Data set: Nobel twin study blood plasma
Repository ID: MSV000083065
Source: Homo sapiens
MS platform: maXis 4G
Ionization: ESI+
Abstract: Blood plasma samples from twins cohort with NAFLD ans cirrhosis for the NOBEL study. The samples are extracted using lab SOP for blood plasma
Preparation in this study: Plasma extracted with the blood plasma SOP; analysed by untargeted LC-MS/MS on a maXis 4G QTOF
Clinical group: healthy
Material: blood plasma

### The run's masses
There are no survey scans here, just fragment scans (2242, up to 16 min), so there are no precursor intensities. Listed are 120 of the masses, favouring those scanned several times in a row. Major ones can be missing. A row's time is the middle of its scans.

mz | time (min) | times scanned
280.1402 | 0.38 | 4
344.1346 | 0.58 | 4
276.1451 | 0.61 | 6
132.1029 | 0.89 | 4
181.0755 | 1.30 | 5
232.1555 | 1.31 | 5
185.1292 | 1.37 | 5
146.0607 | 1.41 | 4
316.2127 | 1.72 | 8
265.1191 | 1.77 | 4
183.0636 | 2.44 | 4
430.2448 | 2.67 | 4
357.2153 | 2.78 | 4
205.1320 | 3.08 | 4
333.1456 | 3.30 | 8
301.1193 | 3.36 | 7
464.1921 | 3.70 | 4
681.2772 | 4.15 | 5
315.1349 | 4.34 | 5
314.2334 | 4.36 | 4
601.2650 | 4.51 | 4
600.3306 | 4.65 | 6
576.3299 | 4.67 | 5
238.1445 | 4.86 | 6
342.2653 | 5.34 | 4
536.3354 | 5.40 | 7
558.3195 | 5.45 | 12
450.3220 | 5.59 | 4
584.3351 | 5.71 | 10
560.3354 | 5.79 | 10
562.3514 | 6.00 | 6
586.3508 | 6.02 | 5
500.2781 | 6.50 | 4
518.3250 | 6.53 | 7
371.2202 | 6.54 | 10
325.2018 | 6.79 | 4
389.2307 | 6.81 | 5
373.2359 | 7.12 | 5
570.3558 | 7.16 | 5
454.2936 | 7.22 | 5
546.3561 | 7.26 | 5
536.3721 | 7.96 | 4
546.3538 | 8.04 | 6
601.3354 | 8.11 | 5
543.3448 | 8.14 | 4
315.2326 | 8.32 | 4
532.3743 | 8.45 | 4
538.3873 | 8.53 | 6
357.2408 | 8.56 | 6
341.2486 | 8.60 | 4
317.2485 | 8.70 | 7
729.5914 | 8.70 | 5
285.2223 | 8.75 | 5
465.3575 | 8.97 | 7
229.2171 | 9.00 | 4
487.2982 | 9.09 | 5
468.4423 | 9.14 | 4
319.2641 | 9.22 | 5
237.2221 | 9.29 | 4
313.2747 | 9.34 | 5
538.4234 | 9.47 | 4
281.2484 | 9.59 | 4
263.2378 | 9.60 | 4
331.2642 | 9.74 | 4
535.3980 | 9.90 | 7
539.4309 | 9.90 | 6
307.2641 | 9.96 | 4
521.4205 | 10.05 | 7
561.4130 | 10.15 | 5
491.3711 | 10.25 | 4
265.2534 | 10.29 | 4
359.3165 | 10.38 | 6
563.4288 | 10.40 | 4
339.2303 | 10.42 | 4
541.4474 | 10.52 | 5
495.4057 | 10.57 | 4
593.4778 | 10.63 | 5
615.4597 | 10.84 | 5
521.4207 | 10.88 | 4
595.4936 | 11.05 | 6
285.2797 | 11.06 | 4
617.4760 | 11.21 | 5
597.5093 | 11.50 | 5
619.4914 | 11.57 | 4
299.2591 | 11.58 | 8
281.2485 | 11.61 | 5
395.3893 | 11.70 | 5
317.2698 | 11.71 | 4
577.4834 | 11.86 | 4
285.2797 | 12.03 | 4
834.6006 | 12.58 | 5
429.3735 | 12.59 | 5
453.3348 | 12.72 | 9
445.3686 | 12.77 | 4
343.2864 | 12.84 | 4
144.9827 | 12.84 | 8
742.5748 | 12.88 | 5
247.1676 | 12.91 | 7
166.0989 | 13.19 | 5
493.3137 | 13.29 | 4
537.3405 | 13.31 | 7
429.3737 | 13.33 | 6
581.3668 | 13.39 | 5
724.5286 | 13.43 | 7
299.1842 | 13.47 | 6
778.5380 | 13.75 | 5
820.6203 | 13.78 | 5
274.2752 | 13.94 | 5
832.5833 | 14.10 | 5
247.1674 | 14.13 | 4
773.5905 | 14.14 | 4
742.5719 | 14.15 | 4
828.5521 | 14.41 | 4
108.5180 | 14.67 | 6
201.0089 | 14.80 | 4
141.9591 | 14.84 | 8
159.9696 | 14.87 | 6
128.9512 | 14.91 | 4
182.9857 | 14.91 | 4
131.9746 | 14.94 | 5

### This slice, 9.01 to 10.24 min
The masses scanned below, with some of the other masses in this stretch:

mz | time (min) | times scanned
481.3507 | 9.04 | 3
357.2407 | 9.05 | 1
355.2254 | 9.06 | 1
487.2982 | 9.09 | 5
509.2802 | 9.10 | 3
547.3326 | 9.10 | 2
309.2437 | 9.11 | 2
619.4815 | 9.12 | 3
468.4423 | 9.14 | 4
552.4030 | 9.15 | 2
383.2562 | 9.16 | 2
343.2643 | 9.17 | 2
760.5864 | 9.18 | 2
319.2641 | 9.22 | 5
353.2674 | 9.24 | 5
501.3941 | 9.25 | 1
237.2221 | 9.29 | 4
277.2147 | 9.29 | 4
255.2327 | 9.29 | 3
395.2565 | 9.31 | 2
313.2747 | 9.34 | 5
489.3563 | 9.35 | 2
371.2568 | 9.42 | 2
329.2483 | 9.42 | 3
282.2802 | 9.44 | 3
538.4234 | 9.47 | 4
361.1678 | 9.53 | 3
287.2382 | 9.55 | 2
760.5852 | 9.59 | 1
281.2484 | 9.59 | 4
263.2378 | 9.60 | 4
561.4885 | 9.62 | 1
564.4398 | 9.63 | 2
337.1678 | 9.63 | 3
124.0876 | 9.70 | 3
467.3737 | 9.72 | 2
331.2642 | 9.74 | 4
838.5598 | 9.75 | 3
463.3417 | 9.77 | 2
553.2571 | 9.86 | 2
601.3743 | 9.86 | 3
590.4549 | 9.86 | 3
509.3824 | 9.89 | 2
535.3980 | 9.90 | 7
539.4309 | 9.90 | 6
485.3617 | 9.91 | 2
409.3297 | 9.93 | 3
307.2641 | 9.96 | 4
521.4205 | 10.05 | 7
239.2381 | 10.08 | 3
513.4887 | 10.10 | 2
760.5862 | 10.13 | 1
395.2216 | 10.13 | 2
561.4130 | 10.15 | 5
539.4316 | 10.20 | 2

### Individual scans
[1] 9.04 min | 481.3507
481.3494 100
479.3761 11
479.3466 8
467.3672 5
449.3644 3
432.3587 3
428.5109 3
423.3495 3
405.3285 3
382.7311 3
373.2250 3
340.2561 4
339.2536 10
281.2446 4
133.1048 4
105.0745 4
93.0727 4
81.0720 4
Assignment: Best ion formula, uncertain: C26H50NaO6+. This scan alone may not settle the call.

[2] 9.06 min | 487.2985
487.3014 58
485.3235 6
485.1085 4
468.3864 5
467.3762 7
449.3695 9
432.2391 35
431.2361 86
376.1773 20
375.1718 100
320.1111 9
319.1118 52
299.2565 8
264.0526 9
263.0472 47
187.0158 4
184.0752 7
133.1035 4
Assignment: C29H44O4P+; most likely C29H43O4P as [M+H]+. No structure assigned. This scan alone may not settle the call.
Assigned peaks:
  487.3014 C29H44O4P+ precursor
  431.2361 C25H36O4P+ (loss of C4H8)
  375.1718 C21H28O4P+
  319.1118 C17H20O4P+
  263.0472 C13H12O4P+
  187.0158 C7H8O4P+

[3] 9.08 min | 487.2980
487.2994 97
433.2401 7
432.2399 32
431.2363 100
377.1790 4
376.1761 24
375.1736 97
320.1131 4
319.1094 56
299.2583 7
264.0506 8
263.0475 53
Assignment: Tentatively CC(C)(C)c1cc2c(c(C(C)(C)C)c1)OP(=O)(O)Oc1c(cc(C(C)(C)C)cc1C(C)(C)C)C2 (C29H43O4P, [M+H]+). Likely class: Organic phosphoric acids and derivatives.
Ranked candidates for C29H43O4P [M+H]+:
  CC(C)(C)c1cc2c(c(C(C)(C)C)c1)OP(=O)(O)Oc1c(cc(C(C)(C)C)cc1C(C)(C)C)C2 (56%)
  COP1(=O)Oc2c(cc(C(C)(C)C)cc2C(C)(C)C)-c2cc(C(C)(C)C)cc(C(C)(C)C)c2O1 (3%)
  CC(C)(C)c1cc(C(C)(C)C)c2cc1Cc1cc(c(C(C)(C)C)cc1C(C)(C)C)OP(=O)(O)O2 (3%)
  not listed (38%)
Assigned peaks:
  487.2994 C29H44O4P+ precursor
  431.2363 C25H36O4P+ (loss of C4H8)
  375.1736 C21H28O4P+
  319.1094 C17H20O4P+
  263.0475 C13H12O4P+

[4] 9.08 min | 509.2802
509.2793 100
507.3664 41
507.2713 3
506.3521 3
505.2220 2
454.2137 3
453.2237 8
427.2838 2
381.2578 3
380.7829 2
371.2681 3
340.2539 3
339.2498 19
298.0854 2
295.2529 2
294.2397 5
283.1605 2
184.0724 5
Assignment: Elutes with scan 3, and the two masses fit one molecule, C29H43O4P, as [M+H]+ there and [M+Na]+ here. So this ion is probably C29H43NaO4P+.

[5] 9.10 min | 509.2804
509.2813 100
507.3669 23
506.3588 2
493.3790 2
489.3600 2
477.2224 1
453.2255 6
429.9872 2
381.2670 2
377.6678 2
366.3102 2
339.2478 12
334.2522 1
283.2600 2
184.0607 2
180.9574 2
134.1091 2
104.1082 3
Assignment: Appears at about the same time as scan 3, and together they fit one molecule, C29H43O4P, as [M+H]+ there and [M+Na]+ here. So this ion is probably C29H43NaO4P+.

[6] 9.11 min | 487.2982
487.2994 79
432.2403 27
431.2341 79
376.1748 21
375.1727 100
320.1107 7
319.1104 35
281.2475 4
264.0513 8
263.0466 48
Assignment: Tentatively CC(C)(C)c1cc2c(c(C(C)(C)C)c1)OP(=O)(O)Oc1c(cc(C(C)(C)C)cc1C(C)(C)C)C2 (C29H43O4P, [M+H]+). Likely class: Organic phosphoric acids and derivatives.
Ranked candidates for C29H43O4P [M+H]+:
  CC(C)(C)c1cc2c(c(C(C)(C)C)c1)OP(=O)(O)Oc1c(cc(C(C)(C)C)cc1C(C)(C)C)C2 (56%)
  COP1(=O)Oc2c(cc(C(C)(C)C)cc2C(C)(C)C)-c2cc(C(C)(C)C)cc(C(C)(C)C)c2O1 (3%)
  CC(C)(C)c1cc(C(C)(C)C)c2cc1Cc1cc(c(C(C)(C)C)cc1C(C)(C)C)OP(=O)(O)O2 (3%)
  not listed (38%)
Assigned peaks:
  487.2994 C29H44O4P+ precursor
  431.2341 C25H36O4P+ (loss of C4H8)
  375.1727 C21H28O4P+
  319.1104 C17H20O4P+
  263.0466 C13H12O4P+

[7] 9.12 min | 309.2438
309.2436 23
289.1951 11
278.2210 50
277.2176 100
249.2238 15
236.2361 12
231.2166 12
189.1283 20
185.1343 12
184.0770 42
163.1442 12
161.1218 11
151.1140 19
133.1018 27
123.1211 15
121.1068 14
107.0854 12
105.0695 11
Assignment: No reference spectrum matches. Formula: undetermined. Losses from the precursor: CH4O to 277.2176, C2H4O2 to 249.2238. By mass alone: 133.1018 C10H13+, 107.0854 C8H11+, 105.0695 C8H9+.

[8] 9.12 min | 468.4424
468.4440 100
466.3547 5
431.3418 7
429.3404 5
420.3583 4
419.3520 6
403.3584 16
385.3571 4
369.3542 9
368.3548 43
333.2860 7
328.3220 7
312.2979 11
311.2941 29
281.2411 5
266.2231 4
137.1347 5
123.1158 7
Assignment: Best ion formula, uncertain: C29H58NO3+.
Assigned peaks:
  468.4440 C29H58NO3+ precursor
  369.3542 C27H45+
  368.3548 C23H46NO2+
  328.3220 C20H42NO2+
  311.2941 C20H39O2+

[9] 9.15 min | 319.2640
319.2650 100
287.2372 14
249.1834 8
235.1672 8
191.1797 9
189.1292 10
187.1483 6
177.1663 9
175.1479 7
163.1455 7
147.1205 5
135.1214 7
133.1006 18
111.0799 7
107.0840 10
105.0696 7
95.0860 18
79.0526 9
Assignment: Composition C21H35O2+; not identified further.

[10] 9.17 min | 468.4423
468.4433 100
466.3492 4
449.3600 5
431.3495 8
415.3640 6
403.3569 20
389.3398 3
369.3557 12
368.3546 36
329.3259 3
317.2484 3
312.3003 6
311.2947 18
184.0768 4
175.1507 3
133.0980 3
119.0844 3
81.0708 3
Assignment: Best ion formula, uncertain: C29H58NO3+.

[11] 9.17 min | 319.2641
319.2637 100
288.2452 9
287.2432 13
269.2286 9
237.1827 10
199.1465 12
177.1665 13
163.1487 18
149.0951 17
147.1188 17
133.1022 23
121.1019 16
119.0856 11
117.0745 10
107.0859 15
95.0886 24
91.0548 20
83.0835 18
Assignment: Composition C21H35O2+; not identified further.

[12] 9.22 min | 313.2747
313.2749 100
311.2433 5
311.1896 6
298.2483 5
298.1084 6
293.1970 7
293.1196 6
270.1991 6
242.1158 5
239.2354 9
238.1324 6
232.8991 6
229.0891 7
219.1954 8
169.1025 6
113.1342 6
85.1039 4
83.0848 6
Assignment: Best ion formula, uncertain: C19H37O3+.

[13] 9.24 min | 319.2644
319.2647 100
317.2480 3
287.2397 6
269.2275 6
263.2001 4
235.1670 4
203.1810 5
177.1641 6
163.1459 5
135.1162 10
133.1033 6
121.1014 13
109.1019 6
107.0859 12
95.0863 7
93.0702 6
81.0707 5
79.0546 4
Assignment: A weak lead: FA 20:4 methyl ester, C21H34O2, [M+H]+.
Assigned peaks:
  319.2647 C21H35O2+ precursor
  287.2397 C20H31O+ (loss of CH4O)
  269.2275 C20H29+
  263.2001 C17H27O2+ (loss of C4H8)
  203.1810 C15H23+
  177.1641 C13H21+
  135.1162 C10H15+
  121.1014 C9H13+
  109.1019 C8H13+
  107.0859 C8H11+
  95.0863 C7H11+
  93.0702 C7H9+
  81.0707 C6H9+
  79.0546 C6H7+

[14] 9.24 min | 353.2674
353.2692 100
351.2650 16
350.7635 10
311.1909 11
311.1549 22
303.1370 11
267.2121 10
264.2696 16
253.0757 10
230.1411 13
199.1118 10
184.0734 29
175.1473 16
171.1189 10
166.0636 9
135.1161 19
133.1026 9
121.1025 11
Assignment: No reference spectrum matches. Formula: undetermined. By mass alone: 133.1026 C10H13+, 121.1025 C9H13+.

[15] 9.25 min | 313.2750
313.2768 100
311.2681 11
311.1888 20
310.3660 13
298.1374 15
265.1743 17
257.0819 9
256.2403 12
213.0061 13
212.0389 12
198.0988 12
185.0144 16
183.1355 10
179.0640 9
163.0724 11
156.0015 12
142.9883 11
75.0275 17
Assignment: Best ion formula, uncertain: C19H37O3+. This scan alone may not settle the call. Much of the strong signal is not assigned to this ion.

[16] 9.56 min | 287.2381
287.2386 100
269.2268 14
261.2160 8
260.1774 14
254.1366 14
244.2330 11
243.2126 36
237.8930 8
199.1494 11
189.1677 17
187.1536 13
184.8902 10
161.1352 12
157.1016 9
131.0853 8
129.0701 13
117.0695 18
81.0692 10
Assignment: Composition C20H31O+; not identified further.
Ranked candidates for C20H32O2 [M+H-H2O]+:
  C=CC1(C)C=C2CCC3C(C)(C)CC(O)C(O)C3(C)C2CC1 (11%)
  not listed (89%)
Assigned peaks:
  287.2386 C20H31O+ precursor
  269.2268 C20H29+ (loss of H2O)
  243.2126 C18H27+ (loss of C2H4O)
  199.1494 C15H19+ (loss of C5H12O)
  157.1016 C12H13+
  131.0853 C10H11+
  129.0701 C10H9+
  117.0695 C9H9+
  81.0692 C6H9+

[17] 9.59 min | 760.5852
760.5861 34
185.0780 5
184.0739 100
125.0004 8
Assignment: Fragments are those of a phosphatidylcholine. Mass fits PC 34:1, C42H82NO8P, as [M+H]+.
Assigned peaks:
  760.5861 C42H83NO8P+ precursor
  184.0739 C5H15NO4P+
  125.0004 C2H6O4P+

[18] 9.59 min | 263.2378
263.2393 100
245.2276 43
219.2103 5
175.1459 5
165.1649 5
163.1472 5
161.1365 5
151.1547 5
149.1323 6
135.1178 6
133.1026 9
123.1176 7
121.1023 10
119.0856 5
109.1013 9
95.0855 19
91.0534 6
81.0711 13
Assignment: Composition C18H31O+; not identified further. Likely class: Fatty Acyls. Possibly formed in the source.
Assigned peaks:
  263.2393 C18H31O+ precursor
  245.2276 C18H29+ (loss of H2O)
  219.2103 C16H27+ (loss of C2H4O)
  165.1649 C12H21+ (loss of C6H10O)
  149.1323 C11H17+
  135.1178 C10H15+
  133.1026 C10H13+
  123.1176 C9H15+
  121.1023 C9H13+
  119.0856 C9H11+
  109.1013 C8H13+
  95.0855 C7H11+
  81.0711 C6H9+

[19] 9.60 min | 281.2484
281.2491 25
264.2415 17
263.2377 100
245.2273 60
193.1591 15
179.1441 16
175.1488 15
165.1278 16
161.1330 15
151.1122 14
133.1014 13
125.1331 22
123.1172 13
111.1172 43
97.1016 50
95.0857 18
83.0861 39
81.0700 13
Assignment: Composition C18H33O2+; not identified further. Likely class: Fatty Acyls.
Assigned peaks:
  281.2491 C18H33O2+ precursor
  263.2377 C18H31O+ (loss of H2O)
  245.2273 C18H29+ (loss of 2 H2O)
  193.1591 C13H21O+ (loss of C5H12O)
  179.1441 C12H19O+
  165.1278 C11H17O+
  151.1122 C10H15O+
  133.1014 C10H13+
  125.1331 C9H17+
  123.1172 C9H15+
  111.1172 C8H15+
  97.1016 C7H13+
  95.0857 C7H11+
  83.0861 C6H11+
  81.0700 C6H9+

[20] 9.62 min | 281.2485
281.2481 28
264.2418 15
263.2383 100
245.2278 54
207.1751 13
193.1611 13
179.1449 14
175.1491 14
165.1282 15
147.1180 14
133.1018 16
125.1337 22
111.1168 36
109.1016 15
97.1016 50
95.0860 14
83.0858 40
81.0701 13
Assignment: Composition C18H33O2+; not identified further. Likely class: Fatty Acyls.
Assigned peaks:
  281.2481 C18H33O2+ precursor
  263.2383 C18H31O+ (loss of H2O)
  245.2278 C18H29+ (loss of 2 H2O)
  207.1751 C14H23O+ (loss of C4H10O)
  165.1282 C11H17O+
  147.1180 C11H15+
  133.1018 C10H13+
  125.1337 C9H17+
  111.1168 C8H15+
  109.1016 C8H13+
  97.1016 C7H13+
  95.0860 C7H11+
  83.0858 C6H11+
  81.0701 C6H9+

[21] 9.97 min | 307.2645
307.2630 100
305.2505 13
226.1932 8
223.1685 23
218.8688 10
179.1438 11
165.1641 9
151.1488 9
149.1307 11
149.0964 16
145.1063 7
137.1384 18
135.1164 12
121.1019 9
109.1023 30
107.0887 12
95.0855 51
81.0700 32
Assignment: Composition C20H35O2+; not identified further.
Assigned peaks:
  307.2630 C20H35O2+ precursor
  223.1685 C14H23O2+ (loss of C6H12)
  179.1438 C12H19O+
  165.1641 C12H21+
  151.1488 C11H19+
  149.0964 C10H13O+
  135.1164 C10H15+
  121.1019 C9H13+
  109.1023 C8H13+
  95.0855 C7H11+
  81.0700 C6H9+

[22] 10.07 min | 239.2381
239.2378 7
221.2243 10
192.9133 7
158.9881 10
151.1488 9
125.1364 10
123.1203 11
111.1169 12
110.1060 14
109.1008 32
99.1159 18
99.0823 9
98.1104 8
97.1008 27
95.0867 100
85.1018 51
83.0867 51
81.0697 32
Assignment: Composition C16H31O+; not identified further. Likely class: Fatty Acyls. Possibly formed in the source.
Assigned peaks:
  239.2378 C16H31O+ precursor
  151.1488 C11H19+ (loss of C5H12O)
  111.1169 C8H15+
  109.1008 C8H13+
  97.1008 C7H13+
  95.0867 C7H11+
  85.1018 C6H13+
  83.0867 C6H11+
  81.0697 C6H9+

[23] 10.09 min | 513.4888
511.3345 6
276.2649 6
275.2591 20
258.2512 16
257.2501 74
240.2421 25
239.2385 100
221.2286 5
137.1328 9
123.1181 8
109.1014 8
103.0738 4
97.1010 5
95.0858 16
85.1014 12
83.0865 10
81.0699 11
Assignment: Composition C32H65O4+; not identified further. Likely class: Fatty Acyls.
Assigned peaks:
  275.2591 C16H35O3+
  257.2501 C16H33O2+
  239.2385 C16H31O+
  221.2286 C16H29+
  137.1328 C10H17+
  123.1181 C9H15+
  109.1014 C8H13+
  97.1010 C7H13+
  95.0858 C7H11+
  85.1014 C6H13+
  83.0865 C6H11+
  81.0699 C6H9+

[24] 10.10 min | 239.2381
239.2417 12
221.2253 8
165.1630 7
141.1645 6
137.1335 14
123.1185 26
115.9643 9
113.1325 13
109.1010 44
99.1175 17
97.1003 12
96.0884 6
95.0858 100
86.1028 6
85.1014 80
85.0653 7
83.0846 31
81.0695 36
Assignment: Composition C16H31O+; not identified further. Likely class: Fatty Acyls. Possibly formed in the source.
Assigned peaks:
  141.1645 C10H21+ (loss of C6H10O)
  137.1335 C10H17+
  113.1325 C8H17+
  109.1010 C8H13+
  99.1175 C7H15+
  95.0858 C7H11+
  85.1014 C6H13+
  85.0653 C5H9O+
  81.0695 C6H9+

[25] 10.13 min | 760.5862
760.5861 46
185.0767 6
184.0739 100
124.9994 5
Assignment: phosphatidylcholine; PC 34:1; C42H82NO8P; [M+H]+.
Assigned peaks:
  760.5861 C42H83NO8P+ precursor
  184.0739 C5H15NO4P+
  124.9994 C2H6O4P+

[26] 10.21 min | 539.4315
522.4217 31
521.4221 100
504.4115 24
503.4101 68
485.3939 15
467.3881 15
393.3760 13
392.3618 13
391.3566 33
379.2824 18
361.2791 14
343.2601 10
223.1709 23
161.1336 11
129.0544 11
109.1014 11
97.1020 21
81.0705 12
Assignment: Best ion formula, uncertain: C32H59O6+.
Ranked candidates for C32H58O6 [M+H]+:
  13,20-dioxodotriacontanedioic acid, O=C(O)CCCCCCCCCCCC(=O)CCCCCCC(=O)CCCCCCCCCCCC(=O)O (10%)
  not listed (90%)
Assigned peaks:
  521.4221 C32H57O5+ (loss of H2O)
  503.4101 C32H55O4+ (loss of 2 H2O)
  467.3881 C32H51O2+
  393.3760 C26H49O2+
  391.3566 C26H47O2+
  223.1709 C14H23O2+
  161.1336 C12H17+
  129.0544 C6H9O3+
  109.1014 C8H13+
  97.1020 C7H13+
  81.0705 C6H9+

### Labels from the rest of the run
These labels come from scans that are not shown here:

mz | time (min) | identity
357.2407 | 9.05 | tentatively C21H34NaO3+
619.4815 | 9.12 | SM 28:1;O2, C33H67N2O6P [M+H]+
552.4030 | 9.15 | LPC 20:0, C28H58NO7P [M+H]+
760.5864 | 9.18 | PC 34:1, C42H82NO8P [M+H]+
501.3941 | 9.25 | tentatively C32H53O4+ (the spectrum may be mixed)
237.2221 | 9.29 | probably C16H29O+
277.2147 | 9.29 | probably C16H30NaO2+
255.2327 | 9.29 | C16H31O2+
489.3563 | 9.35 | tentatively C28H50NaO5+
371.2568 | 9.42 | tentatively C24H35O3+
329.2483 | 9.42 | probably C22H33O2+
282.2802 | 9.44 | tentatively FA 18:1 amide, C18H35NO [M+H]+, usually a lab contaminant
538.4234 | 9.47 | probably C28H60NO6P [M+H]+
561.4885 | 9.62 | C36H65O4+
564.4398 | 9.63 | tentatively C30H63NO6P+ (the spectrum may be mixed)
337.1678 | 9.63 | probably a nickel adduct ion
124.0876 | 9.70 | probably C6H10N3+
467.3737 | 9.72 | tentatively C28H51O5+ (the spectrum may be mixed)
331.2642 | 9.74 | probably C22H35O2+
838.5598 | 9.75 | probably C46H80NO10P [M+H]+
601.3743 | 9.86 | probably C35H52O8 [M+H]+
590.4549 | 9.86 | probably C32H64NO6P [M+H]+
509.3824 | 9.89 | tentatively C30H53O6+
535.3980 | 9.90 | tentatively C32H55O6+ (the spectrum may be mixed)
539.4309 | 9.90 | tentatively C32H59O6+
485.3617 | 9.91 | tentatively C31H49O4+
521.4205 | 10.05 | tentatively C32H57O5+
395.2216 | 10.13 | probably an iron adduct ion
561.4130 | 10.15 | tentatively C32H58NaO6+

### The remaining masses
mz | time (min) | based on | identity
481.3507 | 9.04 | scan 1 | tentatively C26H50NaO6+
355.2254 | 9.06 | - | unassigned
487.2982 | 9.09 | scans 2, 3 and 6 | tentatively CC(C)(C)c1cc2c(c(C(C)(C)C)c1)OP(=O)(O)Oc1c(cc(C(C)(C)C)cc1C(C)(C)C)C2, C29H43O4P [M+H]+, usually a lab contaminant
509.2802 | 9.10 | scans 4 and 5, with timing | probably [M+Na]+ of the molecule that gives 487.2982 (C29H43O4P), usually a lab contaminant
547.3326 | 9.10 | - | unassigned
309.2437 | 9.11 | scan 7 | unassigned
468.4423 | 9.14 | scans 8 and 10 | tentatively C29H58NO3+
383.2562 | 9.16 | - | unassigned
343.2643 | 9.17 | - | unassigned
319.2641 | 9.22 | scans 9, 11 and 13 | tentatively FA 20:4 methyl ester, C21H34O2 [M+H]+
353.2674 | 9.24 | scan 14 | unassigned
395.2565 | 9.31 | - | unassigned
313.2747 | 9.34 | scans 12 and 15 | tentatively C19H37O3+
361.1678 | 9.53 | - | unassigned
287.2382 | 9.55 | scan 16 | C20H31O+
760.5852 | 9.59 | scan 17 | PC 34:1, C42H82NO8P [M+H]+
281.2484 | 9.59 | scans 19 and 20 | C18H33O2+
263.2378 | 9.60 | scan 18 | C18H31O+
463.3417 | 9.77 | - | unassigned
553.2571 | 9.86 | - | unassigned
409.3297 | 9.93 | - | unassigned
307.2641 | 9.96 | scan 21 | C20H35O2+
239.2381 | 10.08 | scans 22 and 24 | C16H31O+
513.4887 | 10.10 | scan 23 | C32H65O4+
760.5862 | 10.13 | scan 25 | PC 34:1, C42H82NO8P [M+H]+
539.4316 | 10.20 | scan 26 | tentatively C32H59O6+

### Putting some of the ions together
- At 9.09 min, 2 masses probably come from one molecule, tentatively CC(C)(C)c1cc2c(c(C(C)(C)C)c1)OP(=O)(O)Oc1c(cc(C(C)(C)C)cc1C(C)(C)C)C2 (C29H43O4P), usually a lab contaminant: 487.2982 [M+H]+ and 509.2802 [M+Na]+.